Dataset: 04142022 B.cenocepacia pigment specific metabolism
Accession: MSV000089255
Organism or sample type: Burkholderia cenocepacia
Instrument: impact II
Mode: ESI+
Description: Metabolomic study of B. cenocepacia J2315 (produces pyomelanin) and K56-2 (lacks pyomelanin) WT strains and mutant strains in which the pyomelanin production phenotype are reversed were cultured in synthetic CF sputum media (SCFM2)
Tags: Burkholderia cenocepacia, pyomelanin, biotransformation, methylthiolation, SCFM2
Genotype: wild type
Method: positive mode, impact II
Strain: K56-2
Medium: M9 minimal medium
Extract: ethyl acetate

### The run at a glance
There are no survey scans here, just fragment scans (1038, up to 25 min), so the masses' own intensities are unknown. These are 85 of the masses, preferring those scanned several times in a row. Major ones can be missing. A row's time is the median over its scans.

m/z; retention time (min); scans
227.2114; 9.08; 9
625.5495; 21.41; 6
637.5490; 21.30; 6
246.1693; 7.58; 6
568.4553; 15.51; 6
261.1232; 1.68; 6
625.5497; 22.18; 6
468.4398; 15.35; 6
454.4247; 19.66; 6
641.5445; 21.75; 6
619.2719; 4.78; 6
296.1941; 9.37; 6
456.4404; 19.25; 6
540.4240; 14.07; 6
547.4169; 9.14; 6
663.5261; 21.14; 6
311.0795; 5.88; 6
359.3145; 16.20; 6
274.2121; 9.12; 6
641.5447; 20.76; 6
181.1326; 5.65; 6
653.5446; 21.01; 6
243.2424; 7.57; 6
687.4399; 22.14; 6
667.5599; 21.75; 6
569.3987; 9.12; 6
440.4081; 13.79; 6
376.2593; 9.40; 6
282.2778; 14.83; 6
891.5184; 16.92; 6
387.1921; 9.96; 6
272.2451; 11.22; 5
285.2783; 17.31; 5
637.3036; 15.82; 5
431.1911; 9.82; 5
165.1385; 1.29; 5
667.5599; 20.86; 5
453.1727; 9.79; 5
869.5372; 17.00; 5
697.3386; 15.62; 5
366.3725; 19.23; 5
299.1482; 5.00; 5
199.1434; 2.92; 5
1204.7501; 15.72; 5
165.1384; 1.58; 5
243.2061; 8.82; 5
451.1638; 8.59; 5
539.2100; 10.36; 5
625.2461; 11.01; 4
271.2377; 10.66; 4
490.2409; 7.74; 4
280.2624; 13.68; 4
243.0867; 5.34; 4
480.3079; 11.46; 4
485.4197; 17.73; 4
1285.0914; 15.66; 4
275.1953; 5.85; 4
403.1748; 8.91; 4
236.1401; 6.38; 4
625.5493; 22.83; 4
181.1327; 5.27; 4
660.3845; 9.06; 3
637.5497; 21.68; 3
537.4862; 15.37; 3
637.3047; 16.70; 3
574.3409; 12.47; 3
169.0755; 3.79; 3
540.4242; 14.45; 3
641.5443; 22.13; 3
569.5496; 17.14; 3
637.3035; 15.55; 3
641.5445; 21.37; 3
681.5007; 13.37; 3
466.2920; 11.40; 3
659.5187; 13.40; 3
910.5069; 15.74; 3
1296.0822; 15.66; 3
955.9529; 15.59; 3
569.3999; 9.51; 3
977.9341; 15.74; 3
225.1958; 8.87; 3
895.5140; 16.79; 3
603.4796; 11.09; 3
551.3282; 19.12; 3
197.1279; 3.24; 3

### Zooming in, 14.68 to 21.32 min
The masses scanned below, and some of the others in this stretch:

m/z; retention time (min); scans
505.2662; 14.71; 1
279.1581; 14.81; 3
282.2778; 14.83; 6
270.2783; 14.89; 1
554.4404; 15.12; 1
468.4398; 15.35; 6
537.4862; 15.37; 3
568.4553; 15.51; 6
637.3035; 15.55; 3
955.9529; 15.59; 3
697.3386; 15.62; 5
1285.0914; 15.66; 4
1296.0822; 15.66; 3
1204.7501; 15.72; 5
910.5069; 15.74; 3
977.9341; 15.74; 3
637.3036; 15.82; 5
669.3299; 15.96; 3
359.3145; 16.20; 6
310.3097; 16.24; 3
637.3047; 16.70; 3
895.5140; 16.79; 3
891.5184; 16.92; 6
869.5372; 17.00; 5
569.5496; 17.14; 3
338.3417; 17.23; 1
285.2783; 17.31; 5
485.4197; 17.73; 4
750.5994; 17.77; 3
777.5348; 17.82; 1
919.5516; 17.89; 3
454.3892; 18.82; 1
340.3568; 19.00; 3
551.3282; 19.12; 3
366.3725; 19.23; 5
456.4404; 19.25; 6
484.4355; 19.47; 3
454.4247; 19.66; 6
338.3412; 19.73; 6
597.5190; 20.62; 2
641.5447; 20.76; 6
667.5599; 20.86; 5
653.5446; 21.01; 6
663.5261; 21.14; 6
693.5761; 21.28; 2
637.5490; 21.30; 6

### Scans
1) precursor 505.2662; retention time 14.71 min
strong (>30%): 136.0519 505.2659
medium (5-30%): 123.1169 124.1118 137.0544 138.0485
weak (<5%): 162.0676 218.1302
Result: By mass alone: 124.1118 C8H14N+, 123.1169 C9H15+. No confident formula. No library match.

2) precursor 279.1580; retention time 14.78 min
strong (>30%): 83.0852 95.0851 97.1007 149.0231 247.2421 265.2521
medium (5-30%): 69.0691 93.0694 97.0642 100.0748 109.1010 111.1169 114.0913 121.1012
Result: Ion C16H23O4+, likely [M+H]+ of C16H22O4; structure open. Confidence 1.00. Class: Benzene and substituted derivatives.
Chance of each structure for C16H22O4 [M+H]+:
  Dibutyl phthalate, CCCCOC(=O)c1ccccc1C(=O)OCCCC (0.20)
  Diisobutyl phthalate, CC(C)COC(=O)c1ccccc1C(=O)OCC(C)C (0.10)
  not listed (0.70)
Peaks:
  69.0691 C5H9+
  83.0852 C6H11+
  93.0694 C7H9+
  95.0851 C7H11+
  97.0642 C6H9O+
  97.1007 C7H13+
  109.1010 C8H13+
  111.1169 C8H15+
  121.1012 C9H13+
  149.0231 C8H5O3+

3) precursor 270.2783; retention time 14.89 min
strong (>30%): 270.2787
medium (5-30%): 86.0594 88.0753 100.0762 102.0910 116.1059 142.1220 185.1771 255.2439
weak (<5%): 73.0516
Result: Ion C17H36NO+, likely [M+H]+ of C17H35NO; structure open. Confidence 0.98.
Chance of each structure for C17H35NO [M+H]+:
  N-Methyl hexadecanamide, CCCCCCCCCCCCCCCC(=O)NC (0.24)
  not listed (0.76)
Peaks:
  86.0594 C4H8NO+
  88.0753 C4H10NO+
  100.0762 C5H10NO+
  102.0910 C5H12NO+
  116.1059 C6H14NO+
  142.1220 C8H16NO+
  270.2787 C17H36NO+ (precursor)

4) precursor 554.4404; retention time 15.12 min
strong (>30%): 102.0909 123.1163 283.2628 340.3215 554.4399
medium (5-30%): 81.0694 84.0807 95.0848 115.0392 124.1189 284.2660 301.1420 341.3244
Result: Composition C32H60NO6+; not identified further. Confidence 0.96. Class: Fatty Acyls.
Peaks:
  81.0694 C6H9+
  84.0807 C5H10N+
  95.0848 C7H11+
  102.0909 C5H12NO+
  115.0392 C5H7O3+
  123.1163 C9H15+
  283.2628 C18H35O2+
  340.3215 C21H42NO2+
  554.4399 C32H60NO6+ (precursor)

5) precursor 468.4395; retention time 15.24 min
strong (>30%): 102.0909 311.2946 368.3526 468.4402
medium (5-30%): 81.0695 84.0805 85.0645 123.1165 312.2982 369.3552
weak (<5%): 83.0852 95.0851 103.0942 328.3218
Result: Tentatively CCCCCCCCCCCCCCCCCC(=O)OCCN1C(C)(C)CC(O)CC1(C)C or a related isomer (C29H57NO3, [M+H]+). Confidence 0.59.
Peaks:
  81.0695 C6H9+
  84.0805 C5H10N+
  85.0645 C5H9O+
  102.0909 C5H12NO+
  123.1165 C9H15+
  311.2946 C20H39O2+
  368.3526 C23H46NO2+
  468.4402 C29H58NO3+ (precursor)

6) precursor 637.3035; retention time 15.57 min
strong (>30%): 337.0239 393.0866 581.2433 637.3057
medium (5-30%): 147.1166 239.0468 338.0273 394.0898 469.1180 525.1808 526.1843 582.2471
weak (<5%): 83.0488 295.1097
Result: Ion formula probably C33H51O8P2+. Confidence 0.58.
Chance of each structure for C33H50O8P2 [M+H]+:
  CC(C)(C)c1ccc(OP2(=O)OCC3(CO2)COP(=O)(Oc2ccc(C(C)(C)C)cc2C(C)(C)C)OC3)c(C(C)(C)C)c1 (0.47)
  not listed (0.53)
Peaks:
  83.0488 C5H7O+
  147.1166 C11H15+
  239.0468 C11H12O4P+
  393.0866 C15H23O8P2+
  469.1180 C21H27O8P2+
  525.1808 C25H35O8P2+
  581.2433 C29H43O8P2+ loss of C4H8
  637.3057 C33H51O8P2+ (precursor)

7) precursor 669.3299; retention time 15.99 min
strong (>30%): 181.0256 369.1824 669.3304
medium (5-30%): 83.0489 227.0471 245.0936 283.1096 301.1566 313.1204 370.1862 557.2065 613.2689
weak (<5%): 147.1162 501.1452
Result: Ion formula probably C34H55O9P2+. Confidence 0.57.
Peaks:
  83.0489 C5H7O+
  147.1162 C11H15+
  181.0256 C5H10O5P+
  245.0936 C11H18O4P+
  369.1824 C19H30O5P+
  501.1452 C22H31O9P2+
  557.2065 C26H39O9P2+
  613.2689 C30H47O9P2+ loss of C4H8
  669.3304 C34H55O9P2+ (precursor)

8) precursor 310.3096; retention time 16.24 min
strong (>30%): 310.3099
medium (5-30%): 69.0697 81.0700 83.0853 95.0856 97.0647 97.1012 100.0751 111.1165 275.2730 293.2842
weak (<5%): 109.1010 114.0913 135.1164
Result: Ion C20H40NO+, likely [M+H]+ of C20H39NO; structure open. Confidence 0.82.
Peaks:
  69.0697 C5H9+
  81.0700 C6H9+
  83.0853 C6H11+
  95.0856 C7H11+
  97.0647 C6H9O+
  97.1012 C7H13+
  100.0751 C5H10NO+
  109.1010 C8H13+
  111.1165 C8H15+
  114.0913 C6H12NO+
  135.1164 C10H15+
  275.2730 C20H35+ loss of H2O + NH3
  293.2842 C20H37O+ loss of NH3
  310.3099 C20H40NO+ (precursor)

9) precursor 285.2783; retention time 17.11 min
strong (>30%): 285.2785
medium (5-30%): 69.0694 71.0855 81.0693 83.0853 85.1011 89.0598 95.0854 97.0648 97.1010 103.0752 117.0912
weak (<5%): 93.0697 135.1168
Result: Composition C18H37O2+; not identified further. Confidence 1.00. Class: Fatty Acyls.
Peaks:
  69.0694 C5H9+
  71.0855 C5H11+
  81.0693 C6H9+
  83.0853 C6H11+
  85.1011 C6H13+
  93.0697 C7H9+
  95.0854 C7H11+
  97.0648 C6H9O+
  97.1010 C7H13+
  103.0752 C5H11O2+
  117.0912 C6H13O2+
  135.1168 C10H15+
  285.2785 C18H37O2+ (precursor)

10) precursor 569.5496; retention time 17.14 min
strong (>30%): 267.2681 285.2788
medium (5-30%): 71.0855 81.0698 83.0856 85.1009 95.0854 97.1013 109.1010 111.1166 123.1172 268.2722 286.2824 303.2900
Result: Composition C36H73O4+; not identified further. Confidence 1.00.
Peaks:
  71.0855 C5H11+
  81.0698 C6H9+
  83.0856 C6H11+
  85.1009 C6H13+
  95.0854 C7H11+
  97.1013 C7H13+
  109.1010 C8H13+
  111.1166 C8H15+
  123.1172 C9H15+
  267.2681 C18H35O+
  285.2788 C18H37O2+
  303.2900 C18H39O3+

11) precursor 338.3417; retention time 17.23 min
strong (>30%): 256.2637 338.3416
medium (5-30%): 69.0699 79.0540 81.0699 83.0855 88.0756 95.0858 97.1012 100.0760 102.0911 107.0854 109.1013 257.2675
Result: Tentatively N-cyclohexylhexadecanamide, CCCCCCCCCCCCCCCC(=O)NC1CCCCC1 or a related isomer (C22H43NO, [M+H]+). Confidence 0.68. Class: Fatty Acyls.
Peaks:
  69.0699 C5H9+
  79.0540 C6H7+
  81.0699 C6H9+
  83.0855 C6H11+
  88.0756 C4H10NO+
  95.0858 C7H11+
  97.1012 C7H13+
  100.0760 C5H10NO+
  102.0911 C5H12NO+
  107.0854 C8H11+
  109.1013 C8H13+
  256.2637 C16H34NO+ loss of C6H10
  338.3416 C22H44NO+ (precursor)

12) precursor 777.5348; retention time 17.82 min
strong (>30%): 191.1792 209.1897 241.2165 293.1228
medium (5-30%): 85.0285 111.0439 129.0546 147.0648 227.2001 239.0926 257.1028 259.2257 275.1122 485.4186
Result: Ion C41H77O13+, likely [M+H]+ of C41H76O13; structure open. Confidence 0.98.
Peaks:
  85.0285 C4H5O2+
  111.0439 C6H7O2+
  129.0546 C6H9O3+
  147.0648 C6H11O4+
  191.1792 C14H23+
  209.1897 C14H25O+
  227.2001 C14H27O2+
  239.0926 C12H15O5+
  241.2165 C15H29O2+
  257.1028 C12H17O6+
  259.2257 C15H31O3+
  275.1122 C12H19O7+
  293.1228 C12H21O8+
  485.4186 C29H57O5+

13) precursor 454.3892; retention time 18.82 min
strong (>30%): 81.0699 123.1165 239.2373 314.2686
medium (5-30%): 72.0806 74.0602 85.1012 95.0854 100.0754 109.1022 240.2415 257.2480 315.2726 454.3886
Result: Composition C27H52NO4+; not identified further. Confidence 0.96.
Peaks:
  72.0806 C4H10N+
  74.0602 C3H8NO+
  81.0699 C6H9+
  85.1012 C6H13+
  95.0854 C7H11+
  100.0754 C5H10NO+
  123.1165 C9H15+
  239.2373 C16H31O+
  257.2480 C16H33O2+
  314.2686 C18H36NO3+
  454.3886 C27H52NO4+ (precursor)

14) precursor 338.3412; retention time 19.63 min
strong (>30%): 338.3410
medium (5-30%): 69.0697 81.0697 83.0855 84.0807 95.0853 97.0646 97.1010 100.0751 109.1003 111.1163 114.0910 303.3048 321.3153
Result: Lipid FA 22:1 amide (C22H43NO, [M+H]+); chains and positions are not fixed. Confidence 0.93.
Peaks:
  69.0697 C5H9+
  81.0697 C6H9+
  83.0855 C6H11+
  84.0807 C5H10N+
  95.0853 C7H11+
  97.0646 C6H9O+
  97.1010 C7H13+
  100.0751 C5H10NO+
  109.1003 C8H13+
  111.1163 C8H15+
  114.0910 C6H12NO+
  303.3048 C22H39+ loss of H2O + NH3
  321.3153 C22H41O+ loss of NH3
  338.3410 C22H44NO+ (precursor)

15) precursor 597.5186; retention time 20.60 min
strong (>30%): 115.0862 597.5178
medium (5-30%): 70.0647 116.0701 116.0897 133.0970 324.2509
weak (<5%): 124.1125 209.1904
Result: Tentatively 5-amino-2-(9-undecanoyloxynonadecanoylamino)pentanoic acid, CCCCCCCCCCC(=O)OC(CCCCCCCCCC)CCCCCCCC(=O)NC(CCCN)C(=O)O or a related isomer (C35H68N2O5, [M+H]+). Confidence 0.53.
Peaks:
  70.0647 C4H8N+
  115.0862 C5H11N2O+
  116.0701 C5H10NO2+
  124.1125 C8H14N+
  133.0970 C5H13N2O2+
  324.2509 C19H34NO3+
  597.5178 C35H69N2O5+ (precursor)

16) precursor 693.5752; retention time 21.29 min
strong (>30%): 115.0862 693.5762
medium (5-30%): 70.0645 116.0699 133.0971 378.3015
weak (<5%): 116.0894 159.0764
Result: Ion C41H77N2O6+, likely [M+H]+ of C41H76N2O6; structure open. Confidence 0.95.
Peaks:
  70.0645 C4H8N+
  115.0862 C5H11N2O+
  116.0699 C5H10NO2+
  133.0971 C5H13N2O2+
  159.0764 C6H11N2O3+
  378.3015 C23H40NO3+
  693.5762 C41H77N2O6+ (precursor)

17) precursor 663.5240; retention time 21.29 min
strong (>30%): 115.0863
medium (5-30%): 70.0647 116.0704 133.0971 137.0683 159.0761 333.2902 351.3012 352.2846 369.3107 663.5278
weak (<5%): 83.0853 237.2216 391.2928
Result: Ion C37H72N2NaO6+, likely [M+Na]+ of C37H72N2O6; structure open. Confidence 0.74. Class: Carboxylic acids and derivatives. This ion alone may not settle the call.
Peaks:
  70.0647 C4H8N+
  115.0863 C5H11N2O+
  116.0704 C5H10NO2+
  133.0971 C5H13N2O2+
  137.0683 C5H10N2NaO+
  159.0761 C6H11N2O3+
  333.2902 C21H37N2O+
  352.2846 C21H38NO3+
  663.5278 C37H72N2NaO6+ (precursor)

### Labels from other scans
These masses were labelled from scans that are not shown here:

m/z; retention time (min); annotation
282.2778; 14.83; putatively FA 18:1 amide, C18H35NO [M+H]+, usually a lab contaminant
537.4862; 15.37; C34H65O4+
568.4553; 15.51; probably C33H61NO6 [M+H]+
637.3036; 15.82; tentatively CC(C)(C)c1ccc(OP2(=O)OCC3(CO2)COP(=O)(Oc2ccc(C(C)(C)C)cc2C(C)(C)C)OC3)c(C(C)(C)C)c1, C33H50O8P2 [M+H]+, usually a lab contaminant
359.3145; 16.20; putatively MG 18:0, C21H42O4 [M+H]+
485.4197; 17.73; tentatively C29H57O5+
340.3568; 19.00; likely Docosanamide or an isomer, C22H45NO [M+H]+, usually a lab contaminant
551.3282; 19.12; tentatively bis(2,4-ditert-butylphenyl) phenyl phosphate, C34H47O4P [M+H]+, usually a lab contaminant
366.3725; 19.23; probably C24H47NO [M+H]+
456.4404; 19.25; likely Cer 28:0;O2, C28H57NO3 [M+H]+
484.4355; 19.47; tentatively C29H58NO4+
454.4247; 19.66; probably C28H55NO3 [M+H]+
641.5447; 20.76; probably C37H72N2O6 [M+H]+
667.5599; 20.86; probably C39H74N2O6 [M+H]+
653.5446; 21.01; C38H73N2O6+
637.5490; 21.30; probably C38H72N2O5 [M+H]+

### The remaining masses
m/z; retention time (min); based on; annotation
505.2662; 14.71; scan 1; unknown
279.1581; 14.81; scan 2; probably C16H22O4 [M+H]+
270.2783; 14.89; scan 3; probably C17H35NO [M+H]+
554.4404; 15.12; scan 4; C32H60NO6+
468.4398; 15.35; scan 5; tentatively CCCCCCCCCCCCCCCCCC(=O)OCCN1C(C)(C)CC(O)CC1(C)C or an isomer, C29H57NO3 [M+H]+, usually a lab contaminant
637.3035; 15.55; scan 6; tentatively C33H51O8P2+
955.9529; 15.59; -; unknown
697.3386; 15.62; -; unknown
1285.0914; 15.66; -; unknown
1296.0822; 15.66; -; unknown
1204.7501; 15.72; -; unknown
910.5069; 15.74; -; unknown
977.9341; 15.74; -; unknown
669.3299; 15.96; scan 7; tentatively C34H55O9P2+
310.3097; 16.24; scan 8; probably C20H39NO [M+H]+
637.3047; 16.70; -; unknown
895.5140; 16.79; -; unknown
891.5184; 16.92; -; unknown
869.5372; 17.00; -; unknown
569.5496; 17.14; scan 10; C36H73O4+
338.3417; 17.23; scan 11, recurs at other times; tentatively N-cyclohexylhexadecanamide or an isomer, C22H43NO [M+H]+, usually a lab contaminant (perhaps background, or a peak's tail)
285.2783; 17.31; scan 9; C18H37O2+
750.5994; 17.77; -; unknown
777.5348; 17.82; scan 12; probably C41H76O13 [M+H]+
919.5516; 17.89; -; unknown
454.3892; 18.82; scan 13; C27H52NO4+
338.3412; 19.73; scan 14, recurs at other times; FA 22:1 amide, C22H43NO [M+H]+, usually a lab contaminant (perhaps background, or a peak's tail)
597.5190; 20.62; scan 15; tentatively 5-amino-2-(9-undecanoyloxynonadecanoylamino)pentanoic acid or an isomer, C35H68N2O5 [M+H]+
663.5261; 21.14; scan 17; probably C37H72N2O6 [M+Na]+
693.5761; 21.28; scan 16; probably C41H76N2O6 [M+H]+